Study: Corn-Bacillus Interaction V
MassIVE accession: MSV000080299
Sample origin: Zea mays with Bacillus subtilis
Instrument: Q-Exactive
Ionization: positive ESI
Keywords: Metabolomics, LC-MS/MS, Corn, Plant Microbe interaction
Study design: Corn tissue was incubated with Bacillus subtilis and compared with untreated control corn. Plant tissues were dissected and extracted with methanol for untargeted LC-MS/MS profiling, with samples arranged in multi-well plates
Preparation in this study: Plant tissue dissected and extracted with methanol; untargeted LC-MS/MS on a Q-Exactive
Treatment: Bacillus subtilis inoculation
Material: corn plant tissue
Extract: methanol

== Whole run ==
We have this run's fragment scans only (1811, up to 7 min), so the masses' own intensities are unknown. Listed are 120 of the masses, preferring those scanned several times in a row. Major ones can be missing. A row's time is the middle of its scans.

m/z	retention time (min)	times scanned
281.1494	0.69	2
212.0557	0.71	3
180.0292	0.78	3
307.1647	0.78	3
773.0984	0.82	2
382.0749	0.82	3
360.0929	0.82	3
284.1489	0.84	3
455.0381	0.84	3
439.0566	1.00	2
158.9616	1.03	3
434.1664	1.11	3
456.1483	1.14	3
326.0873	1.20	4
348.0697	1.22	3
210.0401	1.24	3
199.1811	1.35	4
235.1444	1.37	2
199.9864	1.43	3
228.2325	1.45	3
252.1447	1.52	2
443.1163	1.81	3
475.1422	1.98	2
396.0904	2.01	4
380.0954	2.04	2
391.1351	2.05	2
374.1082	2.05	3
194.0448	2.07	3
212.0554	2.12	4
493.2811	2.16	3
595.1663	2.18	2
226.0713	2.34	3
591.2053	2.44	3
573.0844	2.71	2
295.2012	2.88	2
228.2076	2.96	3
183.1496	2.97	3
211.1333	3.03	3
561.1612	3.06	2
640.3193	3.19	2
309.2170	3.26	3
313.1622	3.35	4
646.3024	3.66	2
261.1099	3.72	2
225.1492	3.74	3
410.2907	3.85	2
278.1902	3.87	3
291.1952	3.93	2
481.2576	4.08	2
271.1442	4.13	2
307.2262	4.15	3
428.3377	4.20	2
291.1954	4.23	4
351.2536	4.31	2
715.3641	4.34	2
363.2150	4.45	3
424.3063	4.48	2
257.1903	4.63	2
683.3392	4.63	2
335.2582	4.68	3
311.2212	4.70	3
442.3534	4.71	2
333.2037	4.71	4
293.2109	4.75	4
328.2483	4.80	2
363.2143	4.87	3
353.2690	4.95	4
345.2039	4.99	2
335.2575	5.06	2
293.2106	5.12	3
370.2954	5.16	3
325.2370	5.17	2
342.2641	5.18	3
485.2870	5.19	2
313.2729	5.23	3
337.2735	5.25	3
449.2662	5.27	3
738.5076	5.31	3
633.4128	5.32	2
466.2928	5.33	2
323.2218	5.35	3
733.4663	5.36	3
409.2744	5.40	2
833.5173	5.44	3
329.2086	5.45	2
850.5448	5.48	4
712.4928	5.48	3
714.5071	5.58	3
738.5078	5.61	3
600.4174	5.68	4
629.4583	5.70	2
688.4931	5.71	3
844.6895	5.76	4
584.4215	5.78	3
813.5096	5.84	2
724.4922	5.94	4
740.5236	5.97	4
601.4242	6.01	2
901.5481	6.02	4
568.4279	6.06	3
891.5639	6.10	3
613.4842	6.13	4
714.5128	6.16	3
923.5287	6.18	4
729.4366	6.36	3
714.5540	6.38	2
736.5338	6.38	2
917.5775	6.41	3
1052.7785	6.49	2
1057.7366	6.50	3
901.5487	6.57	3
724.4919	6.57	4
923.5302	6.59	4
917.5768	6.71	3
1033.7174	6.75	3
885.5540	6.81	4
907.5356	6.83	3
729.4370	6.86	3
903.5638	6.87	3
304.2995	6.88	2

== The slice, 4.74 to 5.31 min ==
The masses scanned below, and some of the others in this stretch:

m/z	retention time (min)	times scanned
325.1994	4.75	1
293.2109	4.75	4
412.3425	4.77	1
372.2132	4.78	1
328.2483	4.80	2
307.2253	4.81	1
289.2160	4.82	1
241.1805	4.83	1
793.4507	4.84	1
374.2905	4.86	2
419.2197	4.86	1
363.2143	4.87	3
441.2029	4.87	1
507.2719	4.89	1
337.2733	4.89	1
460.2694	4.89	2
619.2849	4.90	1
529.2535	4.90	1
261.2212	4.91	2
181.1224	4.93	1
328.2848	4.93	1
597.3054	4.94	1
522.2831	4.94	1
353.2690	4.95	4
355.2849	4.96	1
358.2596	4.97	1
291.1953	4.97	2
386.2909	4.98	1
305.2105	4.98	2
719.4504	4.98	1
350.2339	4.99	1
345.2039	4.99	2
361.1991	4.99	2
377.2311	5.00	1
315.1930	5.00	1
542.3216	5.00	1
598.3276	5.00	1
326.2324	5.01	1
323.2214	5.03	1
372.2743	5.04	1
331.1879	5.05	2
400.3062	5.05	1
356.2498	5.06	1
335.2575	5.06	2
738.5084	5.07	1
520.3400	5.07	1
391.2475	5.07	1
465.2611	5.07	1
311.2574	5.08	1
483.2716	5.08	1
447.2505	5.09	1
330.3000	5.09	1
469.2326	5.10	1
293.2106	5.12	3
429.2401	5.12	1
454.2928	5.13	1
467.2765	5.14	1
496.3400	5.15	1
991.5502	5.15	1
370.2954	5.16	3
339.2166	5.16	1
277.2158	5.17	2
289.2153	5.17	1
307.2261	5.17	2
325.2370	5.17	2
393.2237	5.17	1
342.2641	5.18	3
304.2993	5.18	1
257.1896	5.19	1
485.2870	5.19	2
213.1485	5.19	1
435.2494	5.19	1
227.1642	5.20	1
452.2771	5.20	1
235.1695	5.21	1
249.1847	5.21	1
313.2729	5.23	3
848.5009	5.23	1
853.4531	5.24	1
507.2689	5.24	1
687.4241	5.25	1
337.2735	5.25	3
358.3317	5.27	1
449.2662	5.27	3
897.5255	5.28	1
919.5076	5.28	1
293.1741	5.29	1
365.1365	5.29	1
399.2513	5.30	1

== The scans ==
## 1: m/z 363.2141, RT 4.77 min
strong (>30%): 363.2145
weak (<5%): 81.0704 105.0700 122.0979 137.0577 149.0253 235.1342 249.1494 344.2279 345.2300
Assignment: C19H32NaO5+; most likely C19H32O5 as [M+Na]+. No structure assigned. Confidence 0.87.
Peak formulas, by exact mass: 81.0704: C6H9+; 105.0700: C8H9+; 137.0577: C6H10NaO2+; 235.1342: C14H19O3+; 249.1494: C15H21O3+; 363.2145: C19H32NaO5+ precursor

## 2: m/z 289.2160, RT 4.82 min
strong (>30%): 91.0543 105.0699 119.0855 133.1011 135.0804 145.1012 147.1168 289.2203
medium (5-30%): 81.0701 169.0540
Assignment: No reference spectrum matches. Formula: undetermined. Fragments with one fitting formula: 147.1168 C11H15+, 145.1012 C11H13+, 133.1011 C10H13+, 119.0855 C9H11+, 105.0699 C8H9+, 91.0543 C7H7+, 81.0701 C6H9+. Commonly read as 91.0543 (benzyl or tropylium), though other structures fit.

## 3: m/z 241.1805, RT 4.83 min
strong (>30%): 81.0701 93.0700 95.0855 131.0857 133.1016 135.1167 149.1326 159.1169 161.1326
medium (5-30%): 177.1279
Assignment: A weak lead: FA 12:2;O ethyl ester, C14H24O3, [M+H]+. Confidence 0.56.
Peak formulas, by exact mass: 81.0701: C6H9+; 93.0700: C7H9+; 95.0855: C7H11+; 131.0857: C10H11+; 135.1167: C10H15+; 149.1326: C11H17+ loss of C3H8O3; 159.1169: C12H15+; 161.1326: C12H17+; 177.1279: C12H17O+

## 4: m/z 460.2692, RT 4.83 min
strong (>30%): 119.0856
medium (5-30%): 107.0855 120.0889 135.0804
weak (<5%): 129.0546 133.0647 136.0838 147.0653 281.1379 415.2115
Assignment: C26H38NO6+; most likely C26H34O6 as [M+NH4]+. No structure assigned. This scan alone may not settle the call. Confidence 0.72.
Peak formulas, by exact mass: 107.0855: C8H11+; 119.0856: C9H11+; 135.0804: C9H11O+; 415.2115: C24H31O6+ loss of C2H7N

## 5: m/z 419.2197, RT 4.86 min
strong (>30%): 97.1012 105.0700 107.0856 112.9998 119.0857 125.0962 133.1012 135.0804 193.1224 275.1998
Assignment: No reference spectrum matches. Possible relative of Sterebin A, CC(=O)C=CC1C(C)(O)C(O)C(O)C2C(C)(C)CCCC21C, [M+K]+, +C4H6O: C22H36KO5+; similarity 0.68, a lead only. Tentative formulas, best first: C20H36O7P+ 0.34; C27H31O4+ 0.10. Fragments with one fitting formula: 133.1012 C10H13+, 125.0962 C8H13O+, 119.0857 C9H11+, 107.0856 C8H11+, 105.0700 C8H9+, 97.1012 C7H13+.

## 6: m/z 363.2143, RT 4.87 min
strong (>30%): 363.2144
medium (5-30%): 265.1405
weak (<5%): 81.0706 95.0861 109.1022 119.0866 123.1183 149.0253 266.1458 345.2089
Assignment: C19H32NaO5+; most likely C19H32O5 as [M+Na]+. No structure assigned. Confidence 0.73.
Peak formulas, by exact mass: 81.0706: C6H9+; 95.0861: C7H11+; 109.1022: C8H13+; 265.1405: C13H22NaO4+ loss of C6H10O; 363.2144: C19H32NaO5+ precursor

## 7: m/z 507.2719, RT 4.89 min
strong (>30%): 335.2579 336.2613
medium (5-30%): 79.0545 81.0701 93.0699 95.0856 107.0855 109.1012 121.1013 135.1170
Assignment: Likely the lipid LPG 18:3 (C24H43O9P, [M+H]+). Confidence 0.74.
Peak formulas, by exact mass: 79.0545: C6H7+; 81.0701: C6H9+; 93.0699: C7H9+; 95.0856: C7H11+; 107.0855: C8H11+; 109.1012: C8H13+; 121.1013: C9H13+; 135.1170: C10H15+; 335.2579: C21H35O3+

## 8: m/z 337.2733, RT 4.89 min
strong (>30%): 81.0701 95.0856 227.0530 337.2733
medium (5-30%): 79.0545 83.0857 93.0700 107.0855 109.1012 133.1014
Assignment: Best ion formula, uncertain: C21H37O3+. This scan alone may not settle the call. Confidence 0.77.
Peak formulas, by exact mass: 79.0545: C6H7+; 81.0701: C6H9+; 83.0857: C6H11+; 93.0700: C7H9+; 95.0856: C7H11+; 107.0855: C8H11+; 109.1012: C8H13+; 133.1014: C10H13+; 337.2733: C21H37O3+ precursor

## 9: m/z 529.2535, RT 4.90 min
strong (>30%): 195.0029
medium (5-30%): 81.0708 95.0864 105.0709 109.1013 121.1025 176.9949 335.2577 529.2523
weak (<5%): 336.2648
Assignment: Comes out with scan 7, and together they fit one molecule, C24H43O9P, as [M+H]+ there and [M+Na]+ here. Likely the lipid LPG 18:3 (C24H43O9P, [M+Na]+). Confidence 0.82.
Peak formulas, by exact mass: 81.0708: C6H9+; 95.0864: C7H11+; 105.0709: C8H9+; 109.1013: C8H13+; 195.0029: C3H9NaO6P+; 335.2577: C21H35O3+; 529.2523: C24H43NaO9P+ precursor

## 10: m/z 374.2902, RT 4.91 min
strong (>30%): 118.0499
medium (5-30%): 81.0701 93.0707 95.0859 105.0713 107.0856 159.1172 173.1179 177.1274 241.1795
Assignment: The ion is C20H40NO5+. This scan alone may not settle the call. Confidence 0.96.
Peak formulas, by exact mass: 81.0701: C6H9+; 93.0707: C7H9+; 95.0859: C7H11+; 107.0856: C8H11+; 159.1172: C12H15+; 173.1179: C9H17O3+; 177.1274: C12H17O+; 241.1795: C14H25O3+

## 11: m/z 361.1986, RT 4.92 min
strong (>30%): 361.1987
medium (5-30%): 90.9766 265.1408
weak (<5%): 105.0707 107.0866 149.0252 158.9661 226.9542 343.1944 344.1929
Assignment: Best ion formula, uncertain: C19H30NaO5+. This scan alone may not settle the call.

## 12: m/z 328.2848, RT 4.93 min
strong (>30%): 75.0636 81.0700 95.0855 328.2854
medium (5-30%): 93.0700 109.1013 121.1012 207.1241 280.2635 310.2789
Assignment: The ion is C19H38NO3+. This scan alone may not settle the call. Confidence 0.97.
Peak formulas, by exact mass: 81.0700: C6H9+; 93.0700: C7H9+; 95.0855: C7H11+; 109.1013: C8H13+; 121.1012: C9H13+; 280.2635: C18H34NO+ loss of CH4O2; 328.2854: C19H38NO3+ precursor

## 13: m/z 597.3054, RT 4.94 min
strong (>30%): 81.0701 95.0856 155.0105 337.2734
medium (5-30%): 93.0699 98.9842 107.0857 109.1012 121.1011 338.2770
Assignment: A weak lead: LPI 18:2, C27H49O12P, [M+H]+. Confidence 0.64.
Peak formulas, by exact mass: 81.0701: C6H9+; 93.0699: C7H9+; 95.0856: C7H11+; 98.9842: H4O4P+; 107.0857: C8H11+; 109.1012: C8H13+; 121.1011: C9H13+; 155.0105: C3H8O5P+; 337.2734: C21H37O3+

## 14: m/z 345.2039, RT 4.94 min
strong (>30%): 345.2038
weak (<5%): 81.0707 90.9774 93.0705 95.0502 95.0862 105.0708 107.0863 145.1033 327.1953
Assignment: C19H30NaO4+; most likely C19H30O4 as [M+Na]+. No structure assigned.

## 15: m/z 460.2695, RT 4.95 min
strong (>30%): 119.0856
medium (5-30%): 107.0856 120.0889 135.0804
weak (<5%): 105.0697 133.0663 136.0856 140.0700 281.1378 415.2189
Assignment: C26H38NO6+; most likely C26H34O6 as [M+NH4]+. No structure assigned. This scan alone may not settle the call. Confidence 0.76.
Peak formulas, by exact mass: 107.0856: C8H11+; 119.0856: C9H11+; 135.0804: C9H11O+

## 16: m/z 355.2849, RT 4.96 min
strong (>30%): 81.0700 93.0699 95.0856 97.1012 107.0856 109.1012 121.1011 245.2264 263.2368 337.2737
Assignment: C21H39O4+; most likely C21H38O4 as [M+H]+. No structure assigned. Confidence 0.94.
Peak formulas, by exact mass: 81.0700: C6H9+; 93.0699: C7H9+; 95.0856: C7H11+; 97.1012: C7H13+; 107.0856: C8H11+; 109.1012: C8H13+; 121.1011: C9H13+; 245.2264: C18H29+; 263.2368: C18H31O+ loss of C3H8O3; 337.2737: C21H37O3+ loss of H2O

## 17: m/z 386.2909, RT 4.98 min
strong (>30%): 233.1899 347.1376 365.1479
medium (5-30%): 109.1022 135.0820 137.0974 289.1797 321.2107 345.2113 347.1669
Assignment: Best ion formula, uncertain: C21H40NO5+. This scan alone may not settle the call. Some main peaks are unassigned, so the spectrum may be mixed.

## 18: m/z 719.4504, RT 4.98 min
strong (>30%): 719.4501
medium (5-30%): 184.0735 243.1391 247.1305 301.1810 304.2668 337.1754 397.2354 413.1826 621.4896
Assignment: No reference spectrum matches. Formula: undetermined.

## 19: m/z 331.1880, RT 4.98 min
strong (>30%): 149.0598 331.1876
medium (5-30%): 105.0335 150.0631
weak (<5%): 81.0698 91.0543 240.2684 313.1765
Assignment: [M+Na]+ of C18H28O4; best candidate, uncertain: 2-(2-heptoxyethoxy)ethyl benzoate, CCCCCCCOCCOCCOC(=O)c1ccccc1. Confidence 0.57.
Possible structures for C18H28O4 [M+Na]+ (probability): 2-(2-heptoxyethoxy)ethyl benzoate, CCCCCCCOCCOCCOC(=O)c1ccccc1 (0.57); something else (0.43)
Peak formulas, by exact mass: 105.0335: C7H5O+; 149.0598: C9H9O2+; 331.1876: C18H28NaO4+ precursor

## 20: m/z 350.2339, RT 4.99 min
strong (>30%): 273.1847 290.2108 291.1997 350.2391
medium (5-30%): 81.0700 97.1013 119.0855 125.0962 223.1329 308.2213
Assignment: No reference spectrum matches. Formula: undetermined. Fragments with one fitting formula: 125.0962 C8H13O+, 119.0855 C9H11+, 97.1013 C7H13+, 81.0700 C6H9+.

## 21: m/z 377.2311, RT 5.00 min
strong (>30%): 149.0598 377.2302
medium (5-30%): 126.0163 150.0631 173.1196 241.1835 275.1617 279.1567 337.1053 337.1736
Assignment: Best ion formula, uncertain: C20H34NaO5+. This scan alone may not settle the call. Confidence 0.78.
Peak formulas, by exact mass: 149.0598: C9H9O2+; 275.1617: C15H24NaO3+; 279.1567: C14H24NaO4+ loss of C6H10O; 377.2302: C20H34NaO5+ precursor

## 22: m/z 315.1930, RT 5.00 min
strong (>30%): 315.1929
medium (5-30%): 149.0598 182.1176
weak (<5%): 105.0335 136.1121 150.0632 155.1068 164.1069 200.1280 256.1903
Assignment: Best ion formula, uncertain: C18H28NaO3+. Confidence 0.58.
Possible structures for C18H28O3 [M+Na]+ (probability): 2-nonoxyethyl benzoate, CCCCCCCCCOCCOC(=O)c1ccccc1 (0.50); something else (0.50)
Peak formulas, by exact mass: 105.0335: C7H5O+; 149.0598: C9H9O2+; 155.1068: C9H15O2+; 315.1929: C18H28NaO3+ precursor

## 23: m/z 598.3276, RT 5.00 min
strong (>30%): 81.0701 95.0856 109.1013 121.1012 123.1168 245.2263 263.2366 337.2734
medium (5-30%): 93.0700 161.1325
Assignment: A weak lead: SQMG 18:2, C27H48O11S, [M+NH4]+. Confidence 0.56.
Peak formulas, by exact mass: 81.0701: C6H9+; 93.0700: C7H9+; 95.0856: C7H11+; 109.1013: C8H13+; 121.1012: C9H13+; 123.1168: C9H15+; 161.1325: C12H17+; 245.2263: C18H29+; 263.2366: C18H31O+; 337.2734: C21H37O3+

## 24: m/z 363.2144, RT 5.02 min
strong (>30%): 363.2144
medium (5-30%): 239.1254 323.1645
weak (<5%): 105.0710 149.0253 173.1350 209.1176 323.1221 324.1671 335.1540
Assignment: The ion is C19H32NaO5+. This scan alone may not settle the call.

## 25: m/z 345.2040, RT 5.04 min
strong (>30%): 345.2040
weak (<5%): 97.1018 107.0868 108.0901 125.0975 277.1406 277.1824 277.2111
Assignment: Best ion formula, uncertain: C19H30NaO4+.

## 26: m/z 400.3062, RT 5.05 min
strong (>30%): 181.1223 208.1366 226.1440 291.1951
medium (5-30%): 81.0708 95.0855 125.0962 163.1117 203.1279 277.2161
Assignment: Best ion formula, uncertain: C22H42NO5+. Confidence 0.88.
Peak formulas, by exact mass: 81.0708: C6H9+; 95.0855: C7H11+; 125.0962: C8H13O+; 163.1117: C11H15O+; 181.1223: C11H17O2+; 203.1279: C10H19O4+; 226.1440: C12H20NO3+

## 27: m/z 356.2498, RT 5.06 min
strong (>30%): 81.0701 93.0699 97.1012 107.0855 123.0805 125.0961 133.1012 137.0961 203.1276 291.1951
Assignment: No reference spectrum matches. Formula: undetermined. Fragments with one fitting formula: 137.0961 C9H13O+, 133.1012 C10H13+, 125.0961 C8H13O+, 123.0805 C8H11O+, 107.0855 C8H11+, 97.1012 C7H13+, 93.0699 C7H9+, 81.0701 C6H9+.

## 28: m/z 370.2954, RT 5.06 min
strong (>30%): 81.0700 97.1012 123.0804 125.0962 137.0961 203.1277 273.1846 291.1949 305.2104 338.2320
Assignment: Best ion formula, uncertain: C21H40NO4+. Confidence 0.61.
Possible structures for C21H36O4 [M+NH4]+ (probability): 10-O-but-3-yn-2-yl 1-O-heptyl decanedioate, C#CC(C)OC(=O)CCCCCCCCC(=O)OCCCCCCC (0.10); something else (0.90)
Peak formulas, by exact mass: 81.0700: C6H9+; 97.1012: C7H13+; 123.0804: C8H11O+; 125.0962: C8H13O+; 137.0961: C9H13O+; 203.1277: C10H19O4+

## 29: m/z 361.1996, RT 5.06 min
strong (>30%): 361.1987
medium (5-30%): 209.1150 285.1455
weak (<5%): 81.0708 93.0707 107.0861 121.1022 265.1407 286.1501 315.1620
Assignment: C19H30NaO5+; most likely C19H30O5 as [M+Na]+. No structure assigned. Confidence 0.75.
Peak formulas, by exact mass: 81.0708: C6H9+; 93.0707: C7H9+; 107.0861: C8H11+; 121.1022: C9H13+; 209.1150: C10H18NaO3+; 265.1407: C13H22NaO4+ loss of C6H8O; 285.1455: C16H22NaO3+ loss of C3H8O2; 361.1987: C19H30NaO5+ precursor

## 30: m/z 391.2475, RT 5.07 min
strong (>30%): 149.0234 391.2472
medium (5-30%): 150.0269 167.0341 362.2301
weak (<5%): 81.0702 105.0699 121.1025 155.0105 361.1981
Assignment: Best ion formula, uncertain: C23H35O5+. Confidence 0.89.
Peak formulas, by exact mass: 81.0702: C6H9+; 105.0699: C8H9+; 149.0234: C8H5O3+; 167.0341: C8H7O4+; 391.2472: C23H35O5+ precursor

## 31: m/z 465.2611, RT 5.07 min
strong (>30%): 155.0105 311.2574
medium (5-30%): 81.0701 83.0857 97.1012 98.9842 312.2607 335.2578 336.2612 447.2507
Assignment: Best ion formula, uncertain: C22H42O8P+. Confidence 0.81.
Peak formulas, by exact mass: 81.0701: C6H9+; 83.0857: C6H11+; 97.1012: C7H13+; 98.9842: H4O4P+; 155.0105: C3H8O5P+; 311.2574: C19H35O3+; 335.2578: C21H35O3+; 447.2507: C22H40O7P+ loss of H2O

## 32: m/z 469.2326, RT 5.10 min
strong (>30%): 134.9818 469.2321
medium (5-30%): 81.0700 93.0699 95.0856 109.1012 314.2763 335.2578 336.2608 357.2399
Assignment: C22H39NaO7P+; most likely C22H39O7P as [M+Na]+. No structure assigned. Confidence 0.99. Likely class: Glycerophospholipids.
Possible structures for C22H39O7P [M+Na]+ (probability): CCC=CCC=CCC=CCCCCCCCC(=O)OCC(O)COP(=O)(O)OC (in silico) (0.15); something else (0.85)
Peak formulas, by exact mass: 81.0700: C6H9+; 93.0699: C7H9+; 95.0856: C7H11+; 109.1012: C8H13+; 134.9818: CH5NaO4P+; 335.2578: C21H35O3+; 469.2321: C22H39NaO7P+ precursor

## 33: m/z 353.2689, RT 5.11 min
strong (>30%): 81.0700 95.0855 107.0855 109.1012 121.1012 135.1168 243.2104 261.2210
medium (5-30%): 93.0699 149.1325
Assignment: A weak lead: MG 18:3, C21H36O4, [M+H]+. Confidence 0.56.
Peak formulas, by exact mass: 81.0700: C6H9+; 93.0699: C7H9+; 95.0855: C7H11+; 107.0855: C8H11+; 109.1012: C8H13+; 121.1012: C9H13+; 135.1168: C10H15+; 149.1325: C11H17+; 243.2104: C18H27+; 261.2210: C18H29O+ loss of C3H8O3

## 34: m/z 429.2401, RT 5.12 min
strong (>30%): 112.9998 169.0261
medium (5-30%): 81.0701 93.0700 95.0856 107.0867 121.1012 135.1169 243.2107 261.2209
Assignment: Best ion formula, uncertain: C27H34NaO3+. Another ion of the same compound would help confirm this. Confidence 0.54.
Peak formulas, by exact mass: 81.0701: C6H9+; 93.0700: C7H9+; 95.0856: C7H11+; 121.1012: C9H13+; 135.1169: C10H15+; 169.0261: C9H6NaO2+; 243.2107: C18H27+; 261.2209: C18H29O+

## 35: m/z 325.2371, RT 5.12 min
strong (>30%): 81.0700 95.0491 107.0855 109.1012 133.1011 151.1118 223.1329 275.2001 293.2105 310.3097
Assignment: A weak lead: FA 18:3;O2 methyl ester, C19H32O4, [M+H]+. Confidence 0.51.
Peak formulas, by exact mass: 81.0700: C6H9+; 95.0491: C6H7O+; 107.0855: C8H11+; 109.1012: C8H13+; 133.1011: C10H13+; 151.1118: C10H15O+; 223.1329: C13H19O3+; 275.2001: C18H27O2+; 293.2105: C18H29O3+ loss of CH4O

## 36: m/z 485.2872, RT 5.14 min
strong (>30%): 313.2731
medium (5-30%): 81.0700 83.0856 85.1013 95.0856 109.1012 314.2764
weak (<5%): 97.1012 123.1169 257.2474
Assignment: Tentative: LPG 16:0 (C22H45O9P, [M+H]+).
Peak formulas, by exact mass: 109.1012: C8H13+; 257.2474: C16H33O2+; 313.2731: C19H37O3+

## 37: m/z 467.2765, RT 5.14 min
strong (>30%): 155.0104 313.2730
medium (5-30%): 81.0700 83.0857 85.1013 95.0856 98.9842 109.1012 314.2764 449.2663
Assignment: Elutes with scan 36, and together they fit one molecule, C22H45O9P, as [M+H]+ there and [M+H-H2O]+ here. The ion is then C22H44O8P+.
Peak formulas, by exact mass: 81.0700: C6H9+; 83.0857: C6H11+; 85.1013: C6H13+; 95.0856: C7H11+; 98.9842: H4O4P+; 109.1012: C8H13+; 155.0104: C3H8O5P+; 313.2730: C19H37O3+; 449.2663: C22H42O7P+ loss of H2O

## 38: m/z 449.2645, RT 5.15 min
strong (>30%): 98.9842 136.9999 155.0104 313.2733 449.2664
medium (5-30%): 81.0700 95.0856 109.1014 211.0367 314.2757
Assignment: C22H42O7P+; most likely C22H41O7P as [M+H]+. No structure assigned. This scan alone may not settle the call. Confidence 0.76.
Possible structures for C22H41O7P [M+H]+ (probability): CCCCCC=CCC=CCCCCCCCC(=O)OCC(O)COP(=O)(O)OC (0.32); CCCCCC=CCC=CCCCCCCCC(=O)OC(CO)COP(=O)(O)OC (in silico) (0.03); something else (0.65)
Peak formulas, by exact mass: 81.0700: C6H9+; 95.0856: C7H11+; 98.9842: H4O4P+; 109.1014: C8H13+; 136.9999: C3H6O4P+; 155.0104: C3H8O5P+; 211.0367: C6H12O6P+; 313.2733: C19H37O3+; 449.2664: C22H42O7P+ precursor

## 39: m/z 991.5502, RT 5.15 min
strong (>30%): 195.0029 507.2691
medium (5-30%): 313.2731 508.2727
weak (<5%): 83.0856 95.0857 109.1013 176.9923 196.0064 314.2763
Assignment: Appears at about the same time as scan 36, and the two masses fit one molecule, C22H45O9P, as [M+H]+ there and [2M+Na]+ here. That would make the ion C44H90NaO18P2+.
Peak formulas, by exact mass: 195.0029: C3H9NaO6P+; 313.2731: C19H37O3+

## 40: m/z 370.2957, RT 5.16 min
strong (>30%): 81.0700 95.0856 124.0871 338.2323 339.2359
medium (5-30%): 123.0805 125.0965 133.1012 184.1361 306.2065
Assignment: C21H40NO4+; most likely C21H36O4 as [M+NH4]+. No structure assigned. Confidence 0.79.
Peak formulas, by exact mass: 81.0700: C6H9+; 95.0856: C7H11+; 123.0805: C8H11O+; 125.0965: C8H13O+; 133.1012: C10H13+

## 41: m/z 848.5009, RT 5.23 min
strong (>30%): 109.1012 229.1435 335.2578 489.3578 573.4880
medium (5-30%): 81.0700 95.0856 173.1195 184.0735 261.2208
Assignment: The ion is C42H74NO16+. Confidence 0.98.
Peak formulas, by exact mass: 81.0700: C6H9+; 95.0856: C7H11+; 109.1012: C8H13+; 173.1195: C12H15N+•; 229.1435: C12H21O4+; 261.2208: C18H29O+; 335.2578: C21H35O3+; 489.3578: C30H49O5+; 573.4880: C37H65O4+

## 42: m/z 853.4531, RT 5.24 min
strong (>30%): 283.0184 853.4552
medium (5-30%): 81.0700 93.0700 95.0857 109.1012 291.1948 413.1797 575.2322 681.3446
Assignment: C42H70NaO16+; most likely C42H70O16 as [M+Na]+. No structure assigned. Another ion of the same compound would help confirm this. Confidence 0.91.
Peak formulas, by exact mass: 81.0700: C6H9+; 93.0700: C7H9+; 95.0857: C7H11+; 109.1012: C8H13+; 681.3446: C33H54NaO13+; 853.4552: C42H70NaO16+ precursor

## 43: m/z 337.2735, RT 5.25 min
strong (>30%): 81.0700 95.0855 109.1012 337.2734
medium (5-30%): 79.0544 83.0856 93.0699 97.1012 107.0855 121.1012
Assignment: A weak lead: MG 18:2, C21H38O4, [M+H-H2O]+. Confidence 0.58.
Peak formulas, by exact mass: 79.0544: C6H7+; 81.0700: C6H9+; 83.0856: C6H11+; 93.0699: C7H9+; 95.0855: C7H11+; 97.1012: C7H13+; 107.0855: C8H11+; 109.1012: C8H13+; 121.1012: C9H13+; 337.2734: C21H37O3+ precursor

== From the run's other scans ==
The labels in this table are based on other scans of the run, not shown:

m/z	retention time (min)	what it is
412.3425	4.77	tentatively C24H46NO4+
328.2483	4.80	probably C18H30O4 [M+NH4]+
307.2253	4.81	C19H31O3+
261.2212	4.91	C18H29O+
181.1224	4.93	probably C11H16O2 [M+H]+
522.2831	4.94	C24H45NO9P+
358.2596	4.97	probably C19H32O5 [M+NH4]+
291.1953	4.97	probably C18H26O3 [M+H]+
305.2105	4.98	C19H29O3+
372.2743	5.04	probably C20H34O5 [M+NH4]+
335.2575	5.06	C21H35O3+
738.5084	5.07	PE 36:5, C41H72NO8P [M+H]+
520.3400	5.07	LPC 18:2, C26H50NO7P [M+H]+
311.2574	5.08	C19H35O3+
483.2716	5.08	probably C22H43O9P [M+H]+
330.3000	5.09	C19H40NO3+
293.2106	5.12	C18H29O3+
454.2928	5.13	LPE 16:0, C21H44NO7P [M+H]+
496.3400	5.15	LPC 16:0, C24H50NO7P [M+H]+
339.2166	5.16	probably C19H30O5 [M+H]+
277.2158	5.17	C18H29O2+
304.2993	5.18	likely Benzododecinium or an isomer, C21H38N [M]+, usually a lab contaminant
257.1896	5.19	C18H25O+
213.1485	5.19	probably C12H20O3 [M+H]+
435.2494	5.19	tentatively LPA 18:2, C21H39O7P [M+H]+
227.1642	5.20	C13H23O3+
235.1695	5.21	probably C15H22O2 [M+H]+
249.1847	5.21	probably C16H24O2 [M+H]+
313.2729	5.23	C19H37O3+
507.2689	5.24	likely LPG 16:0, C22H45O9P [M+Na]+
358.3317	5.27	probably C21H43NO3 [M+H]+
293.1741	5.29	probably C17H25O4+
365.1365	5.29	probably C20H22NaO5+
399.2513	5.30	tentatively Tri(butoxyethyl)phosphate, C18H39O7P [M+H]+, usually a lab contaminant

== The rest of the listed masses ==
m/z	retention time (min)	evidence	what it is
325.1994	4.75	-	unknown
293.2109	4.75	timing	probably [M+H-H2O]+ of the molecule that gives 328.2483 (C18H30O4)
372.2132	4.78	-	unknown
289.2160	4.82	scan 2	unknown
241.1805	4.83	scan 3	tentatively FA 12:2;O ethyl ester, C14H24O3 [M+H]+
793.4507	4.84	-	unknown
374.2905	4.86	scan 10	probably C20H40NO5+
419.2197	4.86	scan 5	unknown
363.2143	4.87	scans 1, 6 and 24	probably C19H32O5 [M+Na]+
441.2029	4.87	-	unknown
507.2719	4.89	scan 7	likely LPG 18:3, C24H43O9P [M+H]+
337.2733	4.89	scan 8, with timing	probably [M+H-H2O]+ of the molecule that gives 355.2849 (C21H38O4)
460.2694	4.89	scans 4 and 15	probably C26H34O6 [M+NH4]+
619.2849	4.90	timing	probably [M+Na]+ of the molecule that gives 597.3054 (tentatively LPI 18:2)
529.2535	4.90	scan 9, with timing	probably [M+Na]+ of the molecule that gives 507.2719 (likely LPG 18:3)
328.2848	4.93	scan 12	probably C19H38NO3+
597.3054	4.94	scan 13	tentatively LPI 18:2, C27H49O12P [M+H]+
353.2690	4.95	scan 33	tentatively MG 18:3, C21H36O4 [M+H]+
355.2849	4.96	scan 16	probably C21H38O4 [M+H]+
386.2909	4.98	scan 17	tentatively C21H40NO5+ (the spectrum may be mixed)
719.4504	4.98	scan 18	unknown
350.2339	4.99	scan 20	unknown
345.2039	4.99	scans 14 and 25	probably C19H30O4 [M+Na]+
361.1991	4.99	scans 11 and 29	probably C19H30O5 [M+Na]+
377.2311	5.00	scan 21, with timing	probably [M+Na]+ of the molecule that gives 372.2743 (C20H34O5)
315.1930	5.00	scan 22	tentatively C18H28NaO3+
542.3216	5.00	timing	probably [M+Na]+ of the molecule that gives 520.3400 (LPC 18:2)
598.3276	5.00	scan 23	tentatively SQMG 18:2, C27H48O11S [M+NH4]+
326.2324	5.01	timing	probably [M+NH4]+ of the molecule that gives 331.1879 (tentatively 2-(2-heptoxyethoxy)ethyl benzoate), usually a lab contaminant
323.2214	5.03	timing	probably [M+H]+ of the molecule that gives 345.2039 (C19H30O4)
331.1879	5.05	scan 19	tentatively 2-(2-heptoxyethoxy)ethyl benzoate, C18H28O4 [M+Na]+, usually a lab contaminant
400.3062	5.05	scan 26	tentatively C22H42NO5+
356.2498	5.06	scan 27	unknown
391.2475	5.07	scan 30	tentatively C23H35O5+
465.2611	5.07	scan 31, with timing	probably [M+H-H2O]+ of the molecule that gives 483.2716 (C22H43O9P)
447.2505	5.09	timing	probably [M+H]+ of the molecule that gives 469.2326 (C22H39O7P)
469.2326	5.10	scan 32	probably C22H39O7P [M+Na]+
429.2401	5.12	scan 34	tentatively C27H34NaO3+
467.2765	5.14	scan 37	tentatively C22H44O8P+
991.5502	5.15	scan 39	C44H90NaO18P2+
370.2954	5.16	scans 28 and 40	probably C21H36O4 [M+NH4]+
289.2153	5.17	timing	probably [M+H-2H2O]+ of the molecule that gives 325.2370 (tentatively FA 18:3;O2 methyl ester)
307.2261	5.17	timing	probably [M+H-H2O]+ of the molecule that gives 325.2370 (tentatively FA 18:3;O2 methyl ester)
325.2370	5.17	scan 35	tentatively FA 18:3;O2 methyl ester, C19H32O4 [M+H]+
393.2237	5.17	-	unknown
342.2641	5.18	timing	probably [M+NH4]+ of the molecule that gives 325.2370 (tentatively FA 18:3;O2 methyl ester)
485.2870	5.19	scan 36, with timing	probably [M+H]+ of the molecule that gives 507.2689 (likely LPG 16:0)
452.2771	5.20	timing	probably [M+NH4]+ of the molecule that gives 435.2494 (tentatively LPA 18:2)
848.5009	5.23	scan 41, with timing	probably [M+NH4]+ of the molecule that gives 853.4531 (C42H70O16)
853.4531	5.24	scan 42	probably C42H70O16 [M+Na]+
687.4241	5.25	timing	probably [2M+K]+ of the molecule that gives 325.2370 (tentatively FA 18:3;O2 methyl ester)
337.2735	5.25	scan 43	tentatively MG 18:2, C21H38O4 [M+H-H2O]+
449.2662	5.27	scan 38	probably C22H41O7P [M+H]+
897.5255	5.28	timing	probably [2M+H]+ of the molecule that gives 449.2662 (C22H41O7P)
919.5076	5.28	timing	probably [2M+Na]+ of the molecule that gives 449.2662 (C22H41O7P)

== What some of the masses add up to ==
- At 4.80 min, 2 masses probably come from one molecule, C18H30O4: 328.2483 [M+NH4]+ and 293.2109 [M+H-H2O]+.
- At 4.89 min, 2 masses probably come from one molecule, likely LPG 18:3 (C24H43O9P): 507.2719 [M+H]+ and 529.2535 [M+Na]+.
- At 4.94 min, 2 masses probably come from one molecule, tentatively LPI 18:2 (C27H49O12P): 597.3054 [M+H]+ and 619.2849 [M+Na]+.
- At 4.96 min, 2 masses probably come from one molecule, C21H38O4: 355.2849 [M+H]+ and 337.2733 [M+H-H2O]+.
- At 4.99 min, 2 masses probably come from one molecule, C19H30O4: 345.2039 [M+Na]+ and 323.2214 [M+H]+.
- At 5.04 min, 2 masses probably come from one molecule, C20H34O5: 372.2743 [M+NH4]+ and 377.2311 [M+Na]+.
- At 5.05 min, 2 masses probably come from one molecule, tentatively 2-(2-heptoxyethoxy)ethyl benzoate (C18H28O4), usually a lab contaminant: 331.1879 [M+Na]+ and 326.2324 [M+NH4]+.
- At 5.07 min, 2 masses probably come from one molecule, LPC 18:2 (C26H50NO7P): 520.3400 [M+H]+ and 542.3216 [M+Na]+.
- At 5.08 min, 2 masses probably come from one molecule, C22H43O9P: 483.2716 [M+H]+ and 465.2611 [M+H-H2O]+.
- At 5.10 min, 2 masses probably come from one molecule, C22H39O7P: 469.2326 [M+Na]+ and 447.2505 [M+H]+.
- At 5.17 min, 5 masses probably come from one molecule, tentatively FA 18:3;O2 methyl ester (C19H32O4): 325.2370 [M+H]+, 342.2641 [M+NH4]+, 307.2261 [M+H-H2O]+, 289.2153 [M+H-2H2O]+ and 687.4241 [2M+K]+.
- At 5.19 min, 2 masses probably come from one molecule, tentatively LPA 18:2 (C21H39O7P): 435.2494 [M+H]+ and 452.2771 [M+NH4]+.
- At 5.24 min, 2 masses probably come from one molecule, C42H70O16: 853.4531 [M+Na]+ and 848.5009 [M+NH4]+.
- At 5.24 min, 2 masses probably come from one molecule, likely LPG 16:0 (C22H45O9P): 507.2689 [M+Na]+ and 485.2870 [M+H]+.
- At 5.27 min, 3 masses probably come from one molecule, C22H41O7P: 449.2662 [M+H]+, 897.5255 [2M+H]+ and 919.5076 [2M+Na]+.